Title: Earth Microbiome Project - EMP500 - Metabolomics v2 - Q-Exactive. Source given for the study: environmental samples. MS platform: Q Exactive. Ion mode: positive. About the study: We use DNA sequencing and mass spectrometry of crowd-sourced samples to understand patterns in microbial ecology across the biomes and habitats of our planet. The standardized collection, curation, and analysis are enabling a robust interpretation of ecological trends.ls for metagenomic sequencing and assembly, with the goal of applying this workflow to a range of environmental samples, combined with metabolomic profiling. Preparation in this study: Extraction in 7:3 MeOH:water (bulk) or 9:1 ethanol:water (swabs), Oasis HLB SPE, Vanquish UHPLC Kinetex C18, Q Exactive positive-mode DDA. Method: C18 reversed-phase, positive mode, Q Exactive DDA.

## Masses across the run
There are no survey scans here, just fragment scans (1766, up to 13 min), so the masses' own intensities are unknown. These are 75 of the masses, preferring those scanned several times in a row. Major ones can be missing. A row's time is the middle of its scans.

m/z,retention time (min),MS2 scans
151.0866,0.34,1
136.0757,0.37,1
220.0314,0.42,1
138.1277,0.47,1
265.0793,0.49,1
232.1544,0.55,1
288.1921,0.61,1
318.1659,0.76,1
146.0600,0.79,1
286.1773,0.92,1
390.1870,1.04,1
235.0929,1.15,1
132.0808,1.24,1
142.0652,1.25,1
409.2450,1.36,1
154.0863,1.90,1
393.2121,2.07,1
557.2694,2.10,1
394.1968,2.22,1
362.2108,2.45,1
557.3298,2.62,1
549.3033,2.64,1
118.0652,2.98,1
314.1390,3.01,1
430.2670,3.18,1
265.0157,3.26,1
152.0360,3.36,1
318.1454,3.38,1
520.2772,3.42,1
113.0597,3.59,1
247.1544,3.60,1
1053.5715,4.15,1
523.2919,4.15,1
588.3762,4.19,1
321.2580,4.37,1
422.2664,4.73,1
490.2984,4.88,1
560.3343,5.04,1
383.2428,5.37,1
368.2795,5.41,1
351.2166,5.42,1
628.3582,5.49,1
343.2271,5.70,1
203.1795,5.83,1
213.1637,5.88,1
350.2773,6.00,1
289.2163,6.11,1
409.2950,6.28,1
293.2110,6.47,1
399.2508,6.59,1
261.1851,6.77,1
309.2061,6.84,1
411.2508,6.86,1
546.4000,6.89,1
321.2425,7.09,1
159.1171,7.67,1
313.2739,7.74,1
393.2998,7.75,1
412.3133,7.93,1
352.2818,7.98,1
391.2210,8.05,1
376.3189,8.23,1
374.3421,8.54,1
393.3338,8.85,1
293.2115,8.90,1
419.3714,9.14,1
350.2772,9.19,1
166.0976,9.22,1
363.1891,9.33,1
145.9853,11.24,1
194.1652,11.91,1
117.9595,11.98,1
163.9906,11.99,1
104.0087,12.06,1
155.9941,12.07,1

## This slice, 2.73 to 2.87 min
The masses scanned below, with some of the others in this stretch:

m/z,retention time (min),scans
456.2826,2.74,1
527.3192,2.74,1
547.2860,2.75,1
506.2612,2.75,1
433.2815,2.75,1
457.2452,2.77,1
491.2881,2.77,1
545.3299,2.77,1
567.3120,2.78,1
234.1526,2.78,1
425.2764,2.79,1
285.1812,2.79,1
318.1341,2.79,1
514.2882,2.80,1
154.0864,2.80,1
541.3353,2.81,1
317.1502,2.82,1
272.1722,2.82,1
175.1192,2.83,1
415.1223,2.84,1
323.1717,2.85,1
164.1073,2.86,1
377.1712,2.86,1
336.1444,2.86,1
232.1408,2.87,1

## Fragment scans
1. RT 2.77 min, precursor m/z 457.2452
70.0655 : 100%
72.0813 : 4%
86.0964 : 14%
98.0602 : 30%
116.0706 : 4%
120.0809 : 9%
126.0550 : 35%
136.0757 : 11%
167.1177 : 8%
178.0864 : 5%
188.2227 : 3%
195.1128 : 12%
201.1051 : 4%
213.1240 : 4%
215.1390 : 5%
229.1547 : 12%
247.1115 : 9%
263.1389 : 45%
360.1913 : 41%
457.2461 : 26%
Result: C24H33N4O5+; most likely C24H32N4O5 as [M+H]+. No structure assigned.
Peaks: 70.0655 = C4H8N+; 86.0964 = C5H12N+; 98.0602 = C5H8NO+; 116.0706 = C5H10NO2+; 120.0809 = C8H10N+; 126.0550 = C6H8NO2+; 136.0757 = C8H10NO+; 167.1177 = C9H15N2O+; 178.0864 = C10H12NO2+; 195.1128 = C10H15N2O2+; 215.1390 = C10H19N2O3+; 229.1547 = C11H21N2O3+; 247.1115 = C18H15O+; 263.1389 = C14H19N2O3+; 360.1913 = C19H26N3O4+ (loss of C5H7NO); 457.2461 = precursor
Structure candidates for C24H32N4O5 [M+H]+, most likely first: O=C(O)C(Cc1ccccc1)NC(=O)C1CCCN1C(=O)C1CCCN1C(=O)C1CCCN1 (in silico) (0.22); not listed (0.78)

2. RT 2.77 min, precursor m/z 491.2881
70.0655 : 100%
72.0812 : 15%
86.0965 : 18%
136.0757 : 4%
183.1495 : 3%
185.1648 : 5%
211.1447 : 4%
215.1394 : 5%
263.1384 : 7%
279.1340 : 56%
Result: C25H39N4O6+; most likely C25H38N4O6 as [M+H]+. No structure assigned.
Peaks: 70.0655 = C4H8N+; 72.0812 = C4H10N+; 86.0965 = C5H12N+; 185.1648 = C10H21N2O+; 215.1394 = C10H19N2O3+; 263.1384 = C14H19N2O3+; 279.1340 = C14H19N2O4+
Structure candidates for C25H38N4O6 [M+H]+, most likely first: CCC(C)C(N)C(=O)NC(C(=O)N1CCCC1C(=O)NC(Cc1ccc(O)cc1)C(=O)O)C(C)C (in silico) (0.08); CCC(C)C(NC(=O)C(N)C(C)C)C(=O)N1CCCC1C(=O)NC(Cc1ccc(O)cc1)C(=O)O (in silico) (0.03); not listed (0.89)

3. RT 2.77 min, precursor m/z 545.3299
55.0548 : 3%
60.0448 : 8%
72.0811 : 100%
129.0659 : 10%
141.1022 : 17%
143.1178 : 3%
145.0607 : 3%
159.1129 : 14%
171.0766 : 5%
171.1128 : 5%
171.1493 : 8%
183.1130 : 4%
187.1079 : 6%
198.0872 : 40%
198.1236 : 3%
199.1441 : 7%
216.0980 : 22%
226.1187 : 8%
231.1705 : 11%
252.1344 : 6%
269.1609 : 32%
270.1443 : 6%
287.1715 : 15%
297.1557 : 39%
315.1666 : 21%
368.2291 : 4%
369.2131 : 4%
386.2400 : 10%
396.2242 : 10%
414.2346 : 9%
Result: C24H45N6O8+; most likely C24H44N6O8 as [M+H]+. No structure assigned.
Peaks: 60.0448 = C2H6NO+; 72.0811 = C4H10N+; 129.0659 = C5H9N2O2+; 141.1022 = C7H13N2O+; 159.1129 = C7H15N2O2+; 171.0766 = C7H11N2O3+; 171.1128 = C8H15N2O2+; 171.1493 = C9H19N2O+; 183.1130 = C9H15N2O2+; 187.1079 = C8H15N2O3+; 198.0872 = C8H12N3O3+; 199.1441 = C10H19N2O2+; 216.0980 = C8H14N3O4+; 226.1187 = C10H16N3O3+; 231.1705 = C11H23N2O3+; 252.1344 = C12H18N3O3+; 269.1609 = C12H21N4O3+; 270.1443 = C12H20N3O4+; 287.1715 = C12H23N4O4+; 297.1557 = C13H21N4O4+; 315.1666 = C13H23N4O5+; 369.2131 = C17H29N4O5+; 386.2400 = C17H32N5O5+; 396.2242 = C18H30N5O5+; 414.2346 = C18H32N5O6+

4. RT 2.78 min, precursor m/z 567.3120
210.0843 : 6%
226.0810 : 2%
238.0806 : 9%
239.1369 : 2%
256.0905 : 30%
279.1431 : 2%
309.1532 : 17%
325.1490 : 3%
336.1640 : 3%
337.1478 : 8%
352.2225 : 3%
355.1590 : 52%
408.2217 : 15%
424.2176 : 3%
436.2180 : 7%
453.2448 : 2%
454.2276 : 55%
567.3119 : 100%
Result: Elutes with scan 3, and the two masses fit one molecule, C24H44N6O8, as [M+H]+ there and [M+Na]+ here. That would make the ion C24H44N6NaO8+.
Peaks: 238.0806 = C8H13N3NaO4+; 239.1369 = C10H20N2NaO3+; 256.0905 = C8H15N3NaO5+; 309.1532 = C12H22N4NaO4+; 325.1490 = C12H22N4NaO5+; 352.2225 = C18H30N3O4+; 355.1590 = C13H24N4NaO6+; 408.2217 = C17H31N5NaO5+; 454.2276 = C18H33N5NaO7+; 567.3119 = precursor

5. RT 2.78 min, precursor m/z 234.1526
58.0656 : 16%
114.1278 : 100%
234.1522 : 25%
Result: C11H24NO2S+; most likely C11H23NO2S as [M+H]+. No structure assigned.
Peaks: 58.0656 = C3H8N+; 114.1278 = C7H16N+; 234.1522 = precursor

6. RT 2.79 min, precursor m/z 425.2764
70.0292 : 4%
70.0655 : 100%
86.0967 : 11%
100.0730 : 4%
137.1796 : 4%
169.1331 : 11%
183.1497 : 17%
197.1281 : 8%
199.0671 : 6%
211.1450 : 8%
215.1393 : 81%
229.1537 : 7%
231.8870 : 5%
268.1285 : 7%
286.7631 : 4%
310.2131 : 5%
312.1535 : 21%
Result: C21H37N4O5+; most likely C21H36N4O5 as [M+H]+. No structure assigned.
Peaks: 70.0292 = C3H4NO+; 70.0655 = C4H8N+; 86.0967 = C5H12N+; 169.1331 = C9H17N2O+; 183.1497 = C10H19N2O+; 197.1281 = C10H17N2O2+; 211.1450 = C11H19N2O2+; 215.1393 = C10H19N2O3+; 229.1537 = C11H21N2O3+; 268.1285 = C12H18N3O4+; 310.2131 = C16H28N3O3+
Structure candidates for C21H36N4O5 [M+H]+, most likely first: CCC(C)C(N)C(=O)N1CCCC1C(=O)N1CCCC1C(=O)NC(C(=O)O)C(C)C (in silico) (0.12); CC(C)CC(N)C(=O)N1CCCC1C(=O)N1CCCC1C(=O)NC(C(=O)O)C(C)C (in silico) (0.06); not listed (0.82)

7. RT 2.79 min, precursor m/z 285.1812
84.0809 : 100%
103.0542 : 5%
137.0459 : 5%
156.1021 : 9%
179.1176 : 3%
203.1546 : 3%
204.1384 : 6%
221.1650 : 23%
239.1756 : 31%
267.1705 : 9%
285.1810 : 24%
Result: C14H25N2O4+; most likely C14H24N2O4 as [M+H]+. No structure assigned.
Peaks: 84.0809 = C5H10N+; 103.0542 = C8H7+; 156.1021 = C8H14NO2+; 204.1384 = C13H18NO+; 221.1650 = C13H21N2O+ (loss of CH2O2 + H2O); 239.1756 = C13H23N2O2+ (loss of CH2O2); 267.1705 = C14H23N2O3+ (loss of H2O); 285.1810 = precursor

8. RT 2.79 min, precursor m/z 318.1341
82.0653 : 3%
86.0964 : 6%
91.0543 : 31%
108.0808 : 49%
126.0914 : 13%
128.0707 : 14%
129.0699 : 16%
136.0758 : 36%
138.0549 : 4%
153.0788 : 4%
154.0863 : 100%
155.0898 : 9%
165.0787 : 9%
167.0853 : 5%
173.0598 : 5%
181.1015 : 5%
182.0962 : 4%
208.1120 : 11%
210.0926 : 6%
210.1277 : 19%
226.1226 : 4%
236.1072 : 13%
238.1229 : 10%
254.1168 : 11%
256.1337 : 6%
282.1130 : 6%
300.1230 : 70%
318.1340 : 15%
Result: C17H20NO5+; most likely C17H19NO5 as [M+H]+. No structure assigned.
Peaks: 86.0964 = C5H12N+; 91.0543 = C7H7+; 108.0808 = C7H10N+; 126.0914 = C7H12NO+; 128.0707 = C6H10NO2+; 129.0699 = C10H9+; 136.0758 = C8H10NO+; 154.0863 = C8H12NO2+; 167.0853 = C13H11+; 173.0598 = C11H9O2+; 181.1015 = C14H13+; 208.1120 = C15H14N+; 210.1277 = C15H16N+; 236.1072 = C16H14NO+; 238.1229 = C16H16NO+ (loss of CH4O4); 254.1168 = C16H16NO2+ (loss of CH2O2 + H2O); 256.1337 = C16H18NO2+ (loss of CH2O3); 282.1130 = C17H16NO3+ (loss of 2 H2O); 300.1230 = C17H18NO4+ (loss of H2O); 318.1340 = precursor

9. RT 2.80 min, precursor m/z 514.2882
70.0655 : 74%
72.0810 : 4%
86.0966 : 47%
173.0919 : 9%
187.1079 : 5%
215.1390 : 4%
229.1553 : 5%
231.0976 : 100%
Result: Composition C23H40N5O8+; not identified further. Class: Polypeptides.
Peaks: 70.0655 = C4H8N+; 72.0810 = C4H10N+; 86.0966 = C5H12N+; 173.0919 = C7H13N2O3+; 187.1079 = C8H15N2O3+; 229.1553 = C11H21N2O3+; 231.0976 = C9H15N2O5+

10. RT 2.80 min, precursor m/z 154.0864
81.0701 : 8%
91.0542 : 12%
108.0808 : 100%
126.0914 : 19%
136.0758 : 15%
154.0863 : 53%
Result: Composition C8H12NO2+; not identified further.
Peaks: 81.0701 = C6H9+ (loss of C2H3NO2); 91.0542 = C7H7+ (loss of CH5NO2); 108.0808 = C7H10N+ (loss of CH2O2); 126.0914 = C7H12NO+ (loss of CO); 136.0758 = C8H10NO+ (loss of H2O); 154.0863 = precursor

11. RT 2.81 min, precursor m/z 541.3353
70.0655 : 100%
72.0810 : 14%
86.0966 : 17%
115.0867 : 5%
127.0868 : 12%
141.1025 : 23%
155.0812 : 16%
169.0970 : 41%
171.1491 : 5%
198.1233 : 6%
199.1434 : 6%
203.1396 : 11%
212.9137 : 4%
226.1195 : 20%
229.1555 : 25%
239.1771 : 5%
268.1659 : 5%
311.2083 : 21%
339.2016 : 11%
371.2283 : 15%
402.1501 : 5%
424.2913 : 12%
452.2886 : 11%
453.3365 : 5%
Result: Tentative composition C25H45N6O7+.
Peaks: 70.0655 = C4H8N+; 72.0810 = C4H10N+; 86.0966 = C5H12N+; 115.0867 = C5H11N2O+; 127.0868 = C6H11N2O+; 141.1025 = C7H13N2O+; 155.0812 = C7H11N2O2+; 169.0970 = C8H13N2O2+; 171.1491 = C9H19N2O+; 198.1233 = C9H16N3O2+; 199.1434 = C10H19N2O2+; 203.1396 = C9H19N2O3+; 226.1195 = C10H16N3O3+; 229.1555 = C11H21N2O3+; 268.1659 = C13H22N3O3+; 311.2083 = C15H27N4O3+; 339.2016 = C16H27N4O4+; 371.2283 = C17H31N4O5+; 424.2913 = C21H38N5O4+

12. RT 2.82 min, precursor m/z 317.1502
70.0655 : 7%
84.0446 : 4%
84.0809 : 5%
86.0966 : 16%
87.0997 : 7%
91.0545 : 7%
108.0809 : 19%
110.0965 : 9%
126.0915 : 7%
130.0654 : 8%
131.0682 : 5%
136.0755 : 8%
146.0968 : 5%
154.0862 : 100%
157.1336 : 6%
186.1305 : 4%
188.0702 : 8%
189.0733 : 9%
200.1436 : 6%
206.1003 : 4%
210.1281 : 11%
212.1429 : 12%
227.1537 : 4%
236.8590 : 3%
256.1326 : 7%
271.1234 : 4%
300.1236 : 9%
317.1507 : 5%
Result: Ranked ion formulas (unconfirmed): C17H21N2O4+, score 0.87. Top candidate: [M+H]+ of C17H20N2O4. Assuming C17H21N2O4+: assigned product ions: 300.1236 C17H18NO4+, 256.1326 C16H18NO2+, 212.1429 C15H18N+, 210.1281 C15H16N+, 200.1436 C14H18N+, 188.0702 C11H10NO2+, 154.0862 C8H12NO2+, 146.0968 C10H12N+, 136.0755 C8H10NO+, 130.0654 C9H8N+, 126.0915 C7H12NO+, 110.0965 C7H12N+, 108.0809 C7H10N+, 91.0545 C7H7+, 86.0966 C5H12N+, 84.0809 C5H10N+, 84.0446 C4H6NO+, 70.0655 C4H8N+.

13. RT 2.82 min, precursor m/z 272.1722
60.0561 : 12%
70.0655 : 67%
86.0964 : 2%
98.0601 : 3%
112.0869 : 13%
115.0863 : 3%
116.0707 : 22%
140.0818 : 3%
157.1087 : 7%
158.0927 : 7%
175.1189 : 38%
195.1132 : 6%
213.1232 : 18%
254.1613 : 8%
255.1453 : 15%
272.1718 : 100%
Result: C11H22N5O3+; most likely C11H21N5O3 as [M+H]+. No structure assigned. Class: Carboxylic acids and derivatives.
Peaks: 70.0655 = C4H8N+; 98.0601 = C5H8NO+; 112.0869 = C5H10N3+; 115.0863 = C5H11N2O+; 116.0707 = C5H10NO2+; 157.1087 = C6H13N4O+; 158.0927 = C6H12N3O2+; 175.1189 = C6H15N4O2+ (loss of C5H7NO); 195.1132 = C10H15N2O2+ (loss of CH7N3O); 213.1232 = C10H17N2O3+ (loss of CH5N3); 254.1613 = C11H20N5O2+ (loss of H2O); 255.1453 = C11H19N4O3+ (loss of NH3); 272.1718 = precursor
Structure candidates for C11H21N5O3 [M+H]+, most likely first: NC(N)=NCCCC(N)C(=O)N1CCCC1C(=O)O (0.30); Prolylarginine, N=C(N)NCCCC(NC(=O)C1CCCN1)C(=O)O (0.07); not listed (0.63)

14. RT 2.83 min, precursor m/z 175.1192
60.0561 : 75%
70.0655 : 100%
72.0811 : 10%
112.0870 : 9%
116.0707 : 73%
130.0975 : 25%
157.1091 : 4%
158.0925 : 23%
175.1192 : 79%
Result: Neutral formula C6H14N4O2 ([M+H]+); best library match Arginine, SMILES N=C(N)NCCCC(N)C(=O)O.
Peaks: 70.0655 = C4H8N+; 72.0811 = C4H10N+; 112.0870 = C5H10N3+ (loss of CH5NO2); 116.0707 = C5H10NO2+ (*CCCC(N)C(=O)O); 130.0975 = C5H12N3O+ (loss of CH3NO); 157.1091 = C6H13N4O+ (loss of H2O); 158.0925 = C6H12N3O2+ (loss of NH3); 175.1192 = precursor

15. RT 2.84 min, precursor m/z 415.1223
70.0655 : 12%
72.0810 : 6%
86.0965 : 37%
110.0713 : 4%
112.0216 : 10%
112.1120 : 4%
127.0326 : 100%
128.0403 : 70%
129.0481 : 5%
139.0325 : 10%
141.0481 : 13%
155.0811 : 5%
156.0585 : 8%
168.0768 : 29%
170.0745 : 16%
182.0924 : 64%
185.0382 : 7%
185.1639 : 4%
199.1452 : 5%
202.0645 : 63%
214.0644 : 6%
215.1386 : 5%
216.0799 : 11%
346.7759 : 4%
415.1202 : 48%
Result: Ranked ion formulas (unconfirmed): C23H19N4O2S+, score 0.38. Low-mass fragments fit 168.0768 C7H10N3O2+, 86.0965 C5H12N+, 72.0810 C4H10N+, 70.0655 C4H8N+.

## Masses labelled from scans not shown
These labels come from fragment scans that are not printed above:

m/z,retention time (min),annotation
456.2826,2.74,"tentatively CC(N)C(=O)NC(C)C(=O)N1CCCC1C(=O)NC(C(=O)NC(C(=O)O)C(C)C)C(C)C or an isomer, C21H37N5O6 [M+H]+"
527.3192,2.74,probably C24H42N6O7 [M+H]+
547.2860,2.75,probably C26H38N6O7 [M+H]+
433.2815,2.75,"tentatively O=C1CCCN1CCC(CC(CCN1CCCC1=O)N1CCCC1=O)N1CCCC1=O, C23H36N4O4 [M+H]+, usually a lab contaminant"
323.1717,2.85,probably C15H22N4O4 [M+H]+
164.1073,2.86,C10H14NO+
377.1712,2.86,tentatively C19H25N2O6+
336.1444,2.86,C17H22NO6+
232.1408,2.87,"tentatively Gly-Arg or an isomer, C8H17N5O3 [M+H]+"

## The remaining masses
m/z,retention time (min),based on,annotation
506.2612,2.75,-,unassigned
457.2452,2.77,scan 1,probably C24H32N4O5 [M+H]+
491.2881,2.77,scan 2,probably C25H38N4O6 [M+H]+
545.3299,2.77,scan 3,probably C24H44N6O8 [M+H]+
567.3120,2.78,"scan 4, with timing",probably [M+Na]+ of the molecule that gives 545.3299 (C24H44N6O8)
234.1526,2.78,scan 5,probably C11H23NO2S [M+H]+
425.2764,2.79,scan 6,probably C21H36N4O5 [M+H]+
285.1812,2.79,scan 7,probably C14H24N2O4 [M+H]+
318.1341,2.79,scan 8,probably C17H19NO5 [M+H]+
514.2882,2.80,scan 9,C23H40N5O8+
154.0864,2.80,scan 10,C8H12NO2+
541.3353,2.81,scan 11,tentatively C25H45N6O7+
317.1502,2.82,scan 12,unassigned
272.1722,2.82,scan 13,probably C11H21N5O3 [M+H]+
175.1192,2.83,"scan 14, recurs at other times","putatively Arginine, C6H14N4O2 [M+H]+ (perhaps background, or a peak's tail)"
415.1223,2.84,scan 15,unassigned

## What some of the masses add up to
- At 2.77 min, 2 masses probably come from one molecule, C24H44N6O8: 545.3299 [M+H]+ and 567.3120 [M+Na]+.